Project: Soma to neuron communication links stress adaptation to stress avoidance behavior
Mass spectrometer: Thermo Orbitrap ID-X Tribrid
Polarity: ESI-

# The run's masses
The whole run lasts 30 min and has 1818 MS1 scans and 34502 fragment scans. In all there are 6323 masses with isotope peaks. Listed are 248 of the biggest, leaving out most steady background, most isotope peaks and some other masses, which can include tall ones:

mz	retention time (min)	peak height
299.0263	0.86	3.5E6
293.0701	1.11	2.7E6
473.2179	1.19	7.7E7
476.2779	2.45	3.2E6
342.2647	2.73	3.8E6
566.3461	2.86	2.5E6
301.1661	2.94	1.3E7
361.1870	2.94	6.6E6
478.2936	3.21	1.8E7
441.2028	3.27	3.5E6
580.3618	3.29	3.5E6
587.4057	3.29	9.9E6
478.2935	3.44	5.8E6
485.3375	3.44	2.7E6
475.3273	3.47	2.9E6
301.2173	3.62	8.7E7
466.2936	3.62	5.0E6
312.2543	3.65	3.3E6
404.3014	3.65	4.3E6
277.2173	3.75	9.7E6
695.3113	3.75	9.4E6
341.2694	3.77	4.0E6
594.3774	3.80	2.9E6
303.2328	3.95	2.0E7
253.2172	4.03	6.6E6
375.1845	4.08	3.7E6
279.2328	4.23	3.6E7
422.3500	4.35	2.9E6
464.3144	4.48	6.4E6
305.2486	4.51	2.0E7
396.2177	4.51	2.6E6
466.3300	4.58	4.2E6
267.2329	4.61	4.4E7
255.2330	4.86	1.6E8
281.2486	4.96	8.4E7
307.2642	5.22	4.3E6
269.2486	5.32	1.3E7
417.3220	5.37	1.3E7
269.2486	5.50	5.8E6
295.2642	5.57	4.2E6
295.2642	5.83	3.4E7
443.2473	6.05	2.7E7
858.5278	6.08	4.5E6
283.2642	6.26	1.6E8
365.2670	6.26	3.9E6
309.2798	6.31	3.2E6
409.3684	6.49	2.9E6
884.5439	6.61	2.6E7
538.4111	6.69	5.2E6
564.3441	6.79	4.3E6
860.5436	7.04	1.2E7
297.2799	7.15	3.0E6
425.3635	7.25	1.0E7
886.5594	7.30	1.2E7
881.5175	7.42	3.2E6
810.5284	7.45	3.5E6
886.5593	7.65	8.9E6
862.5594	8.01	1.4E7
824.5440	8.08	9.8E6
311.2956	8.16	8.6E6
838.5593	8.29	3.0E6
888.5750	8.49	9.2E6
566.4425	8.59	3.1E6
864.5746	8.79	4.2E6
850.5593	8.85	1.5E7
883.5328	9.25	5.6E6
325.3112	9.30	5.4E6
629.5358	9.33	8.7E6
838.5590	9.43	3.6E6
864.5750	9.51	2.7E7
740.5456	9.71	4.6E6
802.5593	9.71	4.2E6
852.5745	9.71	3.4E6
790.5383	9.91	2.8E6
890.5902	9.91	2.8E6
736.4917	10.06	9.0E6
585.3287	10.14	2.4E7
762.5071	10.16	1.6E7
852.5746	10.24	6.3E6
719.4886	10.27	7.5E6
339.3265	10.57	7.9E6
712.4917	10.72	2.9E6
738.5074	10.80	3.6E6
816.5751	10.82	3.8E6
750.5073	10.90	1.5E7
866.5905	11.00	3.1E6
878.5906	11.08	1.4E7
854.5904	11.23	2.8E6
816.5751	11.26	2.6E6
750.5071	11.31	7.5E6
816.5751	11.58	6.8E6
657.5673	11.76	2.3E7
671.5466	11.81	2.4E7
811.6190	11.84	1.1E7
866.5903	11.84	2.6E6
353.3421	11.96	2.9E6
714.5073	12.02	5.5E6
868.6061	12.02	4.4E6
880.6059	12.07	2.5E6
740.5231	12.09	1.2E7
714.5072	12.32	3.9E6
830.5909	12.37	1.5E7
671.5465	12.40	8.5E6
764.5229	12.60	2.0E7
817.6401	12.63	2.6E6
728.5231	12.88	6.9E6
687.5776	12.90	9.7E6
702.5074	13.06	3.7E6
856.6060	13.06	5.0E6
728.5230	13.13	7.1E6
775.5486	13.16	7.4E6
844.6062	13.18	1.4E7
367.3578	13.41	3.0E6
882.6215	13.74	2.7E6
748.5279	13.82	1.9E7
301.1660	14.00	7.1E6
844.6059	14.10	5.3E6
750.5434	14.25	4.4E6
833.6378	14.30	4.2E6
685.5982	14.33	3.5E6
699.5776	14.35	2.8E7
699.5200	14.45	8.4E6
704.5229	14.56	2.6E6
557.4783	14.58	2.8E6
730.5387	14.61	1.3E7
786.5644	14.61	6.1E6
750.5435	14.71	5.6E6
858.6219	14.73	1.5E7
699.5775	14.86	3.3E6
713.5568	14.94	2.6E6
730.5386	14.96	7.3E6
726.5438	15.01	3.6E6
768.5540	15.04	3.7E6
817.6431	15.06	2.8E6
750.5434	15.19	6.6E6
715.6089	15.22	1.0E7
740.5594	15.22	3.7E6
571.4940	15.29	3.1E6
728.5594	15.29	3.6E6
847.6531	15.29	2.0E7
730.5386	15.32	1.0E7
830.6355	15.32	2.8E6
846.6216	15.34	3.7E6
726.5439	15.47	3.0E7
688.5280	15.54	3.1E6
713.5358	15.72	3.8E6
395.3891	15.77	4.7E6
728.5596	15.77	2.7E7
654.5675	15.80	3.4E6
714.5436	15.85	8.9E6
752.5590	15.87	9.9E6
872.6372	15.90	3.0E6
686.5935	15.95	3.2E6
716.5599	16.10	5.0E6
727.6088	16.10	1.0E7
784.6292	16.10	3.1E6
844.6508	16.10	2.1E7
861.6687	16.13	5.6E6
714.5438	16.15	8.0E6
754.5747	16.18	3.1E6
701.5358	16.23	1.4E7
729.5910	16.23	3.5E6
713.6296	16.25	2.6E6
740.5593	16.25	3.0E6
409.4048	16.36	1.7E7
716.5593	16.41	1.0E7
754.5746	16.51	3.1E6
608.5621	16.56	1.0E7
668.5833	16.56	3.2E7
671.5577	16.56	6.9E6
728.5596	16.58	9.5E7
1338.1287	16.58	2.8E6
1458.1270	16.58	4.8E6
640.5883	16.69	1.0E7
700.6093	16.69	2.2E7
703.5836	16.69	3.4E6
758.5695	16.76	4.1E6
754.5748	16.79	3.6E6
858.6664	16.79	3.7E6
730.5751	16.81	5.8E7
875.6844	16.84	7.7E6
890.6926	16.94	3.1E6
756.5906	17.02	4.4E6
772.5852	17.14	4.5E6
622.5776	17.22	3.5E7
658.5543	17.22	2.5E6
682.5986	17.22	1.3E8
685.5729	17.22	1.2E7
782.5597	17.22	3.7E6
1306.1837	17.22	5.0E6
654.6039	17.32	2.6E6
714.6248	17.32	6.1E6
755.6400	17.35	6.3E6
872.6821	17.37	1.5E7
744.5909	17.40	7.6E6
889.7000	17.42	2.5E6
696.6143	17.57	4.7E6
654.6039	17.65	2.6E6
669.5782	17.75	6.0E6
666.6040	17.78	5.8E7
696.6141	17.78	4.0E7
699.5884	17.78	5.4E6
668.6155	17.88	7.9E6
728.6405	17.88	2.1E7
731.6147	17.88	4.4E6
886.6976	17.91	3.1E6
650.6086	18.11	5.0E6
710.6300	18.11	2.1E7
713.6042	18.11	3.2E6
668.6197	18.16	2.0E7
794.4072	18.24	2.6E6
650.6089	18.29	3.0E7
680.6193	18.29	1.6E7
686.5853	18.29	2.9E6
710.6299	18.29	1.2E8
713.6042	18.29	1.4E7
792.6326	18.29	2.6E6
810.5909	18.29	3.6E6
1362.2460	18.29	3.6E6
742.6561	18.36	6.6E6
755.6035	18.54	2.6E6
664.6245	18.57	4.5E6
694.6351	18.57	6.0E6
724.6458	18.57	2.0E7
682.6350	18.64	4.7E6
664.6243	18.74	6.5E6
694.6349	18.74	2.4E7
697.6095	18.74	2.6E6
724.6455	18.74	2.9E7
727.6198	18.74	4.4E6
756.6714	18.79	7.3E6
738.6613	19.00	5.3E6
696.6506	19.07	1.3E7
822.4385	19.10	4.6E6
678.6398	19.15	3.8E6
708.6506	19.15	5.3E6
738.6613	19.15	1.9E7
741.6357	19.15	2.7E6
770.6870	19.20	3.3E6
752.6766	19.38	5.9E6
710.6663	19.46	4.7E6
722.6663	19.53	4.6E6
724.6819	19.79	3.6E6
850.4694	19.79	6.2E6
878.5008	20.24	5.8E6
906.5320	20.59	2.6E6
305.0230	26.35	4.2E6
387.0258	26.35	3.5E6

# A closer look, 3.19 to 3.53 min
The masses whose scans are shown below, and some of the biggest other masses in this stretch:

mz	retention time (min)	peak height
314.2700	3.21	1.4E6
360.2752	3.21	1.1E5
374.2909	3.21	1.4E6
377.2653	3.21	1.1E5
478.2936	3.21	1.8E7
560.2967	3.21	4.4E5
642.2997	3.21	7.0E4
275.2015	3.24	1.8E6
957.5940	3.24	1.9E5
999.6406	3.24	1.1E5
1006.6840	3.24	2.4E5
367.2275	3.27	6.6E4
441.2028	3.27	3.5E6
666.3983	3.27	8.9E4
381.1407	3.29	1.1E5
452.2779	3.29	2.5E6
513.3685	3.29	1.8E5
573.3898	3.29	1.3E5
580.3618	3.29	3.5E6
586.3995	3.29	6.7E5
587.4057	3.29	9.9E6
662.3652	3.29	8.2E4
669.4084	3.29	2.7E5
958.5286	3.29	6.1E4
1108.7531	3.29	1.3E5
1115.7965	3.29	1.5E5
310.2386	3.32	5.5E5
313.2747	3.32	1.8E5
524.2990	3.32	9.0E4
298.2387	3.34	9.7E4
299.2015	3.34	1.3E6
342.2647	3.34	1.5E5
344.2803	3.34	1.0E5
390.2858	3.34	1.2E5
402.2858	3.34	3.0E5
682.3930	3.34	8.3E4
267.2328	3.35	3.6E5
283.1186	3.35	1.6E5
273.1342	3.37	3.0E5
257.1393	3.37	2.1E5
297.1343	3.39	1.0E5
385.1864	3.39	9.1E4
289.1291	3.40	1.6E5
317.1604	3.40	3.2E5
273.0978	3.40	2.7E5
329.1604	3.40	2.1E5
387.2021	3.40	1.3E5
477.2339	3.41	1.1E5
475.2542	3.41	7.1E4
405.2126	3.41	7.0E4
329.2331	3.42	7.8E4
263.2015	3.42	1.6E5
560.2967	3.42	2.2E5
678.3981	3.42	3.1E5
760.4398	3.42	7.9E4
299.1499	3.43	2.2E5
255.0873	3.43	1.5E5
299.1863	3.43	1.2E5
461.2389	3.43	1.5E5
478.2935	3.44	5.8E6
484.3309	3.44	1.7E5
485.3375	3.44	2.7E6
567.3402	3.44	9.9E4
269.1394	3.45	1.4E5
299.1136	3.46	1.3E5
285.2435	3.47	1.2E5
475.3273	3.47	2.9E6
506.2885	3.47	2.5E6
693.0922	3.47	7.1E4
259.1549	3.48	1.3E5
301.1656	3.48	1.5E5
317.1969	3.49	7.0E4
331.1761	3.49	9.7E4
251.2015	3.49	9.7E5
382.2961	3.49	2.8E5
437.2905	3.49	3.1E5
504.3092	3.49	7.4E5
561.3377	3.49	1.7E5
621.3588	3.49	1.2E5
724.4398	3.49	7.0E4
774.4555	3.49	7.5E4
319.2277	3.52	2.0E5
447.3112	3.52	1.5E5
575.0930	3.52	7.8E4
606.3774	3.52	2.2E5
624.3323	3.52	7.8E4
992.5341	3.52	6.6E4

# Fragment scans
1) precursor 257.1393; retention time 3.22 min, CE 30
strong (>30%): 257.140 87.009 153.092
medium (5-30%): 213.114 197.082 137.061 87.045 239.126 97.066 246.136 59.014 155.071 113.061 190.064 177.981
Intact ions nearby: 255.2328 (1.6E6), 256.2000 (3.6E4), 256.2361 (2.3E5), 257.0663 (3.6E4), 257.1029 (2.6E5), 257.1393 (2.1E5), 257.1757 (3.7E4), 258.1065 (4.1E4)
Ion formula probably C13H21O5-. The spectrum may be mixed.
Assigned peaks:
  59.014 C2H3O2-
  87.009 C3H3O3-
  87.045 C4H7O2-
  97.066 C6H9O-
  113.061 C6H9O2-
  137.061 C8H9O2-
  153.092 C9H13O2-
  155.071 C8H11O3-
  197.082 C10H13O4-
  213.114 C11H17O4-
  257.140 C13H21O5- precursor

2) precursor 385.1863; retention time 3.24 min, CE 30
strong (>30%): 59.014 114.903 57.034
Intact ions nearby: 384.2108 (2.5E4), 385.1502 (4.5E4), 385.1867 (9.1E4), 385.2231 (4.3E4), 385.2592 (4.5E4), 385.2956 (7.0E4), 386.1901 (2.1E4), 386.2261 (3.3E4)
Ion formula probably C19H29O8-. The spectrum may be mixed.
Assigned peaks:
  57.034 C3H5O-
  59.014 C2H3O2-

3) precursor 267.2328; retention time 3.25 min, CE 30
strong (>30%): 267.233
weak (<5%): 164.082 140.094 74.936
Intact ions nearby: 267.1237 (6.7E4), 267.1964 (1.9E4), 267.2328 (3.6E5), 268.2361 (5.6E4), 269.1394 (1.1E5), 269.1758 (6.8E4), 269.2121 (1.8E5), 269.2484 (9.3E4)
The ion is C17H31O2-. A better scan would help confirm this.

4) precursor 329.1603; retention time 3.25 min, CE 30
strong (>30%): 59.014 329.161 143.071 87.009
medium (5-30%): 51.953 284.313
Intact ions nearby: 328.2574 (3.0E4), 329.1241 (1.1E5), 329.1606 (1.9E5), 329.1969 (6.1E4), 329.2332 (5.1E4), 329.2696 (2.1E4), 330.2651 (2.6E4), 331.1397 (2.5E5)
Ion formula probably C16H25O7-. The spectrum may be mixed.
Assigned peaks:
  59.014 C2H3O2-
  87.009 C3H3O3-
  143.071 C7H11O3-
  329.161 C16H25O7- precursor

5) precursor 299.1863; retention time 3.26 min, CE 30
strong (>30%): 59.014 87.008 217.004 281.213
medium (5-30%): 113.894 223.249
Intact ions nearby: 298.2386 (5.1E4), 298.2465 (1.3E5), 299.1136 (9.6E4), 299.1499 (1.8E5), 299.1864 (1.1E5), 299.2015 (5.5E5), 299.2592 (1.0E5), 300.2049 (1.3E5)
Ion formula probably C16H27O5-. The spectrum may be mixed.
Assigned peaks:
  59.014 C2H3O2-
  87.008 C3H3O3-

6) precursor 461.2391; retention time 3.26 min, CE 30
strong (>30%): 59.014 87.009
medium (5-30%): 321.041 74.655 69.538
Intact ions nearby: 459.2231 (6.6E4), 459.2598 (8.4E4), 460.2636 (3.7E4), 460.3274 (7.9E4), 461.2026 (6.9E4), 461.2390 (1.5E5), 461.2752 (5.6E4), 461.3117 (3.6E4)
The ion is C22H37O10-. A better scan would help confirm this. The spectrum may be mixed.
Assigned peaks:
  59.014 C2H3O2-
  87.009 C3H3O3-

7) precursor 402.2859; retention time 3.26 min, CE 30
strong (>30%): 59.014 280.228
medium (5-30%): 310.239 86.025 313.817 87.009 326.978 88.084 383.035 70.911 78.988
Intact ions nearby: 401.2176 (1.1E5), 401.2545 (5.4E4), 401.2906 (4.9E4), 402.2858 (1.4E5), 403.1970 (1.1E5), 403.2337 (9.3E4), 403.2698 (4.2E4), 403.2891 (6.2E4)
The ion is C21H40NO6-. A better scan would help confirm this.
Assigned peaks:
  59.014 C2H3O2-
  86.025 C3H4NO2-
  87.009 C3H3O3-
  280.228 C17H30NO2-
  310.239 C18H32NO3-

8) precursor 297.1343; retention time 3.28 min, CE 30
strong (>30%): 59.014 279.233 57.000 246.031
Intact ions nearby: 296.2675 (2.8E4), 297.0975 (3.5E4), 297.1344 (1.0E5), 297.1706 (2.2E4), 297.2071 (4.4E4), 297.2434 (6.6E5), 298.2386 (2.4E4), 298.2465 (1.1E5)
Ion formula probably C15H21O6-. The spectrum may be mixed.

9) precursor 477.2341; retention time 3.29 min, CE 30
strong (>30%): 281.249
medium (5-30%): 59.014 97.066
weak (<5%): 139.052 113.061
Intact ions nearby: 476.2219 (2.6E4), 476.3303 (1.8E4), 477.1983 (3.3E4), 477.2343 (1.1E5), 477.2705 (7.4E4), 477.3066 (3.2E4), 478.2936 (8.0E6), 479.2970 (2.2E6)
Ion formula probably C22H37O11-. This ion alone may not settle the call. The spectrum may be mixed.
Assigned peaks:
  59.014 C2H3O2-
  97.066 C6H9O-
  113.061 C6H9O2-
  281.249 C18H33O2-

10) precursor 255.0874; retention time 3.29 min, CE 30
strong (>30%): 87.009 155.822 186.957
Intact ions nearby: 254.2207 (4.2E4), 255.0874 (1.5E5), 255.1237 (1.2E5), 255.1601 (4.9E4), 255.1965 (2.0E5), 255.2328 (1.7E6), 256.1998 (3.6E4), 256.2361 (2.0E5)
The ion is C12H15O6-. A better scan would help confirm this. The spectrum may be mixed.

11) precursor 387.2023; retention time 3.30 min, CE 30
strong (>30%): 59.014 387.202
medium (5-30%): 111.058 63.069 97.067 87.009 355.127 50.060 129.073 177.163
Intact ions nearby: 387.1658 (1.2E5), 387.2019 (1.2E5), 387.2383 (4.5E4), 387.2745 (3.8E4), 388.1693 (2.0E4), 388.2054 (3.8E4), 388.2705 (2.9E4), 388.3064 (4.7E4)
The ion is C19H31O8-. A better scan would help confirm this. The spectrum may be mixed.
Assigned peaks:
  59.014 C2H3O2-
  87.009 C3H3O3-
  97.067 C6H9O-
  387.202 C19H31O8- precursor

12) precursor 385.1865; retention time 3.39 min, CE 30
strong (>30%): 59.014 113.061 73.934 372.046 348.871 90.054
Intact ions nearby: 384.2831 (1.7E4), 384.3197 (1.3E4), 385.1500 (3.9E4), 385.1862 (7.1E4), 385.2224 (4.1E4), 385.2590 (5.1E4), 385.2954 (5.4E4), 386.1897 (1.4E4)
The ion is C19H29O8-. A better scan would help confirm this. The spectrum may be mixed.

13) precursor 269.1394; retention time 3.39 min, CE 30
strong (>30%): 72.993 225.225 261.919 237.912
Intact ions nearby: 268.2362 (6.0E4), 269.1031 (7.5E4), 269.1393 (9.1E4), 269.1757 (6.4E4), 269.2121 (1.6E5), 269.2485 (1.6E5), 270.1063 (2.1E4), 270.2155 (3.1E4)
Ion formula probably C14H21O5-. A better scan would help confirm this. The spectrum may be mixed.

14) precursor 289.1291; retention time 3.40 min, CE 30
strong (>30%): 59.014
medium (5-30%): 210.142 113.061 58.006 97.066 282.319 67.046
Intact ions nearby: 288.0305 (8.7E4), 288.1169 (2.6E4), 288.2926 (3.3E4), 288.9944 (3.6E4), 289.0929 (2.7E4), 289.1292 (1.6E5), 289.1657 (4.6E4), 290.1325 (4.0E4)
The ion is C13H21O7-. A better scan would help confirm this.
Assigned peaks:
  59.014 C2H3O2-
  97.066 C6H9O-
  113.061 C6H9O2-

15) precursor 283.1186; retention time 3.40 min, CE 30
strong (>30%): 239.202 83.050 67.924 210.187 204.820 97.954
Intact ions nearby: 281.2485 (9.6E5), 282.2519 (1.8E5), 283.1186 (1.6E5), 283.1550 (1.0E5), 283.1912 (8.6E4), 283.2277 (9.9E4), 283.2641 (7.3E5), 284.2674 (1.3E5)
Ion formula probably C14H19O6-. A better scan would help confirm this. The spectrum may be mixed.

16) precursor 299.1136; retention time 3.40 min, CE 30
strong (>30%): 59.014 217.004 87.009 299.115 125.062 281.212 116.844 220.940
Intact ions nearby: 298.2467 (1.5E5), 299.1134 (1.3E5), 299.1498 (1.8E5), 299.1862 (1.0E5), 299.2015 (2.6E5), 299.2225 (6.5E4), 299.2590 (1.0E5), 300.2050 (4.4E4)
Ion formula probably C14H19O7-. A better scan would help confirm this. The spectrum may be mixed.
Assigned peaks:
  59.014 C2H3O2-
  87.009 C3H3O3-
  125.062 C7H9O2-
  299.115 C14H19O7- precursor

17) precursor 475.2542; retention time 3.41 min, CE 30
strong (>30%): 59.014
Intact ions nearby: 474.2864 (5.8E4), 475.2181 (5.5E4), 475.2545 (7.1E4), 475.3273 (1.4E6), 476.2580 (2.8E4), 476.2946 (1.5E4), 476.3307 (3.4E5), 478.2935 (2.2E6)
The ion is C23H39O10-.
Assigned peaks:
  59.014 C2H3O2-

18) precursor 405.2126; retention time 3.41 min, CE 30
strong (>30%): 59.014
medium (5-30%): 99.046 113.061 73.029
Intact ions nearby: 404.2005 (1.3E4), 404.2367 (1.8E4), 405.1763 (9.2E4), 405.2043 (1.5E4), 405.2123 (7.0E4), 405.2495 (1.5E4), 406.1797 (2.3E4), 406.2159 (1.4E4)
The ion is C19H33O9-.
Assigned peaks:
  59.014 C2H3O2-
  73.029 C3H5O2-
  99.046 C5H7O2-
  113.061 C6H9O2-

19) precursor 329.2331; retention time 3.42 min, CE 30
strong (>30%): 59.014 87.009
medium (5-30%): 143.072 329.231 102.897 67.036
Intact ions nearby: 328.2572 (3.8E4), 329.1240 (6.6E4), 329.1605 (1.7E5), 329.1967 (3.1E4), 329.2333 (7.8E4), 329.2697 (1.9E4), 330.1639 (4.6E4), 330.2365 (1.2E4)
The ion is C18H33O5-.
Assigned peaks:
  59.014 C2H3O2-
  87.009 C3H3O3-
  143.072 C7H11O3-
  329.231 C18H33O5- precursor

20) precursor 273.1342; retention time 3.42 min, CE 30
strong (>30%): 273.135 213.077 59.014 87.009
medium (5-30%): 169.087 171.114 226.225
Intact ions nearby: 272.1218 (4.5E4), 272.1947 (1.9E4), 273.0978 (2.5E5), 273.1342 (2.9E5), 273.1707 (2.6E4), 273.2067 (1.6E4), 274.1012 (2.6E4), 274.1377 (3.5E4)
The ion is C13H21O6-.
Assigned peaks:
  59.014 C2H3O2-
  87.009 C3H3O3-
  169.087 C9H13O3-
  213.077 C10H13O5-
  273.135 C13H21O6- precursor

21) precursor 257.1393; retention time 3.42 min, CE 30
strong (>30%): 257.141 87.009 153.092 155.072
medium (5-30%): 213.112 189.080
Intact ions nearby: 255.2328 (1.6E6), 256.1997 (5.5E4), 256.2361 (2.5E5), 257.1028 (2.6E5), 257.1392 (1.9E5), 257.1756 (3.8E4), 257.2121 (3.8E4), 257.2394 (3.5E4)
The ion is C13H21O5-.
Assigned peaks:
  87.009 C3H3O3-
  153.092 C9H13O2-
  155.072 C8H11O3-
  257.141 C13H21O5- precursor

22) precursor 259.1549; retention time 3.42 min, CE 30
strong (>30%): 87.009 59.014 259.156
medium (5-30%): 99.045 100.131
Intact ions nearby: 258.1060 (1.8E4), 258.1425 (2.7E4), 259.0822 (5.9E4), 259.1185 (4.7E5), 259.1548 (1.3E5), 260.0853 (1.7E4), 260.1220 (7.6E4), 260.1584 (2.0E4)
The ion is C13H23O5-.
Assigned peaks:
  59.014 C2H3O2-
  87.009 C3H3O3-
  99.045 C5H7O2-
  259.156 C13H23O5- precursor

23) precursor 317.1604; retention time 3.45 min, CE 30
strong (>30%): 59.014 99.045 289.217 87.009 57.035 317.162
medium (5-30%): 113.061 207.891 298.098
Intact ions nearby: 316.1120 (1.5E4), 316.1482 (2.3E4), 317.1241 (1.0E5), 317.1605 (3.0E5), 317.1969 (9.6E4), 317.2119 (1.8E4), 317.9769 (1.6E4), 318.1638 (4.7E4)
The ion is C15H25O7-.
Assigned peaks:
  57.035 C3H5O-
  59.014 C2H3O2-
  87.009 C3H3O3-
  99.045 C5H7O2-
  113.061 C6H9O2-
  317.162 C15H25O7- precursor

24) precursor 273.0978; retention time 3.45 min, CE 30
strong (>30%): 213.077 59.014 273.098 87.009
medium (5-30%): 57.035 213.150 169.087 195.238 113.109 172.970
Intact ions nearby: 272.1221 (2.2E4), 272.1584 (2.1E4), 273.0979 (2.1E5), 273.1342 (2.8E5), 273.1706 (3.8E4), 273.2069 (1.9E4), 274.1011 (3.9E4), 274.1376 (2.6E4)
The ion is C12H17O7-.
Assigned peaks:
  57.035 C3H5O-
  59.014 C2H3O2-
  87.009 C3H3O3-
  169.087 C9H13O3-
  213.077 C10H13O5-
  273.098 C12H17O7- precursor

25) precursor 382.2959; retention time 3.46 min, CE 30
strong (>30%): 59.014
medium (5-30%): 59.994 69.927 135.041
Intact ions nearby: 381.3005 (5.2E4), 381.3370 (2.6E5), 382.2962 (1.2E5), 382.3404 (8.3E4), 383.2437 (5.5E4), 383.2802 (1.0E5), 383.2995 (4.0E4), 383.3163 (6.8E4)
The ion is C22H40NO4-.
Assigned peaks:
  59.014 C2H3O2-

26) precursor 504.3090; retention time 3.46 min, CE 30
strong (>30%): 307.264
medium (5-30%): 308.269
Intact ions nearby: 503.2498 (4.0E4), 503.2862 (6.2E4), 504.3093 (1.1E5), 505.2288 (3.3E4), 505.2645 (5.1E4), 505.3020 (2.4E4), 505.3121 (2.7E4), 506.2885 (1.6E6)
Likely formula C25H48NO7P ([M-H]-, ion C25H47NO7P-).
Assigned peaks:
  307.264 C20H35O2-

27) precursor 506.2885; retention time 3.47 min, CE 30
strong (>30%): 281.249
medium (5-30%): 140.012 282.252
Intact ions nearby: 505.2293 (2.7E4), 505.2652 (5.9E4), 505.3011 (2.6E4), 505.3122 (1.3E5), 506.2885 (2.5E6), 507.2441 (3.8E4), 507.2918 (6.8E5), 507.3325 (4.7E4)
Likely formula C24H46NO8P ([M-H]-, ion C24H45NO8P-).
Structure candidates for C24H46NO8P [M-H]-, most likely first:
  CCCCCCCCC=CCCCCCCCC(=O)OCC(COP(=O)(O)OCCN)OC=O (in silico): 0.15
  CCCCCCCCC=CCCCCCCCC(=O)OC(COC=O)COP(=O)(O)OCCN (in silico): 0.08
  something else: 0.77
Assigned peaks:
  140.012 C2H7NO4P-
  281.249 C18H33O2-

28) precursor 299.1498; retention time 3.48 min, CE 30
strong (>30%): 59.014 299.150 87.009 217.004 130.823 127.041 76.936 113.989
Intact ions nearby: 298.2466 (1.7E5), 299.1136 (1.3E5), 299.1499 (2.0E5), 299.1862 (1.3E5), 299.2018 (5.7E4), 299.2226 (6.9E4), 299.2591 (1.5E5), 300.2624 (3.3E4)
The ion is C15H23O6-. This ion alone may not settle the call.
Assigned peaks:
  59.014 C2H3O2-
  87.009 C3H3O3-
  127.041 C6H7O3-
  299.150 C15H23O6- precursor

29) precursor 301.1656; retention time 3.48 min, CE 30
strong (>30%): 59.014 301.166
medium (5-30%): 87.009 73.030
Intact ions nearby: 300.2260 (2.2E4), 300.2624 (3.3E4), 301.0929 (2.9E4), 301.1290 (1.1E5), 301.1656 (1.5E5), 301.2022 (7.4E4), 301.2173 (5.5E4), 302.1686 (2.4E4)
The ion is C15H25O6-.
Assigned peaks:
  59.014 C2H3O2-
  73.030 C3H5O2-
  87.009 C3H3O3-
  301.166 C15H25O6- precursor

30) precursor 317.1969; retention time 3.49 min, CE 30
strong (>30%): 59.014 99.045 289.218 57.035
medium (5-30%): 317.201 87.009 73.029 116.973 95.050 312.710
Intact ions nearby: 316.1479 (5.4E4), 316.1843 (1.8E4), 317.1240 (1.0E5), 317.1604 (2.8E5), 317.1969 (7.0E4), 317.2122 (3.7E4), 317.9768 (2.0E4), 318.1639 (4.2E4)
The ion is C16H29O6-.
Assigned peaks:
  57.035 C3H5O-
  59.014 C2H3O2-
  73.029 C3H5O2-
  87.009 C3H3O3-
  95.050 C6H7O-
  99.045 C5H7O2-
  317.201 C16H29O6- precursor

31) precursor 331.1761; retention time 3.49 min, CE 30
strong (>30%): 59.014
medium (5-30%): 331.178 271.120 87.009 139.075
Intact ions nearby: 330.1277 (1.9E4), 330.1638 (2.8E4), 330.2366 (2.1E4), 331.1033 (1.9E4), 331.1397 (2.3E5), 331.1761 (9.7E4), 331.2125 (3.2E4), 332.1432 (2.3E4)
The ion is C16H27O7-.
Assigned peaks:
  59.014 C2H3O2-
  87.009 C3H3O3-
  331.178 C16H27O7- precursor

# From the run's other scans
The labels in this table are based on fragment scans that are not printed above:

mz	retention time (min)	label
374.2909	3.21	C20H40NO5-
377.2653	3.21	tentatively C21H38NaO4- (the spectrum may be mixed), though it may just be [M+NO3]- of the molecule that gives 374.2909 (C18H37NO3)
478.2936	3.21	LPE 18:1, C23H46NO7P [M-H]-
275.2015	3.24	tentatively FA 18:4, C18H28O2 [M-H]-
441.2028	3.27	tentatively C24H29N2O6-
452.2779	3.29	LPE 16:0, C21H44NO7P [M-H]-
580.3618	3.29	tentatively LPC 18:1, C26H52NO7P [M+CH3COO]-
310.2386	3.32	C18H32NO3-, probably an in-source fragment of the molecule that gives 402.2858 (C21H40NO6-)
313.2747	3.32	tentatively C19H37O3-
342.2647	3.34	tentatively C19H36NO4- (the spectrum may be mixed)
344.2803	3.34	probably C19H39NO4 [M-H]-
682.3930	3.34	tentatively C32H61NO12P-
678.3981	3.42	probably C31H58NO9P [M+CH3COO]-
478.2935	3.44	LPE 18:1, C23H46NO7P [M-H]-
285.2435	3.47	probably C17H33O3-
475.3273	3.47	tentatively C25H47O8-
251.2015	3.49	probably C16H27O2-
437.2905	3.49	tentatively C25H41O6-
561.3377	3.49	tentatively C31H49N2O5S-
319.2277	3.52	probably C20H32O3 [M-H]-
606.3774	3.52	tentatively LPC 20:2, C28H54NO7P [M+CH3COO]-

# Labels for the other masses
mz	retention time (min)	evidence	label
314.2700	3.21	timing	probably [M-H]- of the molecule that gives 374.2909 (C18H37NO3)
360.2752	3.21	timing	probably [M+HCOO]- of the molecule that gives 374.2909 (C18H37NO3)
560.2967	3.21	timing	probably [M-H+CH3COONa]- of the molecule that gives 478.2936 (LPE 18:1)
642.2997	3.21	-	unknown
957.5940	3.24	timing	probably [2M-H]- of the molecule that gives 478.2936 (LPE 18:1)
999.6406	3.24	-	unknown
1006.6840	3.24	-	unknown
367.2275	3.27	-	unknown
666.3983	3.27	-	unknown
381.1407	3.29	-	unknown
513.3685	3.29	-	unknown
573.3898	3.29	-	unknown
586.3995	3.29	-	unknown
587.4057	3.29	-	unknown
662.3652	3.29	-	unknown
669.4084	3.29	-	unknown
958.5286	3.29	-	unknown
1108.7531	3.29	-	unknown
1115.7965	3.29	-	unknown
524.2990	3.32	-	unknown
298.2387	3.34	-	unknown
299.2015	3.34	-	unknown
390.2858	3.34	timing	probably [M+HCOO]- of the molecule that gives 344.2803 (C19H39NO4)
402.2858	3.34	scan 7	probably C21H40NO6-
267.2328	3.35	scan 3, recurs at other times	probably C17H31O2- (perhaps background, or a peak's tail)
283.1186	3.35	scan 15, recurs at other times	tentatively C14H19O6- (the spectrum may be mixed) (perhaps background, or a peak's tail)
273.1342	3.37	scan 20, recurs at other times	C13H21O6- (perhaps background, or a peak's tail)
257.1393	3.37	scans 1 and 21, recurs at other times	tentatively C13H21O5- (the spectrum may be mixed) (perhaps background, or a peak's tail)
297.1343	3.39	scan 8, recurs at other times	tentatively C15H21O6- (the spectrum may be mixed) (perhaps background, or a peak's tail)
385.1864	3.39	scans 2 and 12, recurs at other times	tentatively C19H29O8- (the spectrum may be mixed) (perhaps background, or a peak's tail)
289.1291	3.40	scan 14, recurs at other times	probably C13H21O7- (perhaps background, or a peak's tail)
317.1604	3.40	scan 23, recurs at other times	C15H25O7- (perhaps background, or a peak's tail)
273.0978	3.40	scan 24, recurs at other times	C12H17O7- (perhaps background, or a peak's tail)
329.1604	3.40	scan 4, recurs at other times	tentatively C16H25O7- (the spectrum may be mixed) (perhaps background, or a peak's tail)
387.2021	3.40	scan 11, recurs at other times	probably C19H31O8- (the spectrum may be mixed) (perhaps background, or a peak's tail)
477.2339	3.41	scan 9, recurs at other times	tentatively C22H37O11- (the spectrum may be mixed) (perhaps background, or a peak's tail)
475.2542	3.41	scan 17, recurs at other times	C23H39O10- (perhaps background, or a peak's tail)
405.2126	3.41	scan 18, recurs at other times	C19H33O9- (perhaps background, or a peak's tail)
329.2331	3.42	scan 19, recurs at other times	C18H33O5- (perhaps background, or a peak's tail)
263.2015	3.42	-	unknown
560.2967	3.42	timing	probably [M-H+CH3COONa]- of the molecule that gives 478.2935 (LPE 18:1)
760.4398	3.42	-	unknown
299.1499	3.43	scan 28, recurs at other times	probably C15H23O6- (perhaps background, or a peak's tail)
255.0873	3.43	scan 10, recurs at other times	probably C12H15O6- (the spectrum may be mixed) (perhaps background, or a peak's tail)
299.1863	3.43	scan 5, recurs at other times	tentatively C16H27O5- (the spectrum may be mixed) (perhaps background, or a peak's tail)
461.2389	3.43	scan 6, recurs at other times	probably C22H37O10- (the spectrum may be mixed) (perhaps background, or a peak's tail)
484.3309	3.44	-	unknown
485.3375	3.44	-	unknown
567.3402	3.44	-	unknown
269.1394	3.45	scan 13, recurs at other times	tentatively C14H21O5- (the spectrum may be mixed) (perhaps background, or a peak's tail)
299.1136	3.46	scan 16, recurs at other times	tentatively C14H19O7- (the spectrum may be mixed) (perhaps background, or a peak's tail)
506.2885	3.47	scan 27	probably C24H46NO8P [M-H]-
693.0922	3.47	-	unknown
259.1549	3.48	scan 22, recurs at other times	C13H23O5- (perhaps background, or a peak's tail)
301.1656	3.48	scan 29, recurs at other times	C15H25O6- (perhaps background, or a peak's tail)
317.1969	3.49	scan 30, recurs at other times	C16H29O6- (perhaps background, or a peak's tail)
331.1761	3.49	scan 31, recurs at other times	C16H27O7- (perhaps background, or a peak's tail)
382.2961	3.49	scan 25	C22H40NO4-
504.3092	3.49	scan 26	probably C25H48NO7P [M-H]-
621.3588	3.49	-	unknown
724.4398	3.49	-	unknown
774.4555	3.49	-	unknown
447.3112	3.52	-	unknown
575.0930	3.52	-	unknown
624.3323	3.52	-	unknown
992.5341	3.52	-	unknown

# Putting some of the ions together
- At 3.21 min, 3 masses probably come from one molecule, LPE 18:1 (C23H46NO7P): 478.2936 [M-H]-, 560.2967 [M-H+CH3COONa]- and 957.5940 [2M-H]-.
- At 3.21 min, 3 masses probably come from one molecule, C18H37NO3: 374.2909 [M+CH3COO]-, 314.2700 [M-H]- and 360.2752 [M+HCOO]-.
- At 3.34 min, 2 masses probably come from one molecule, C19H39NO4: 344.2803 [M-H]- and 390.2858 [M+HCOO]-.
- At 3.44 min, 2 masses probably come from one molecule, LPE 18:1 (C23H46NO7P): 478.2935 [M-H]- and 560.2967 [M-H+CH3COONa]-.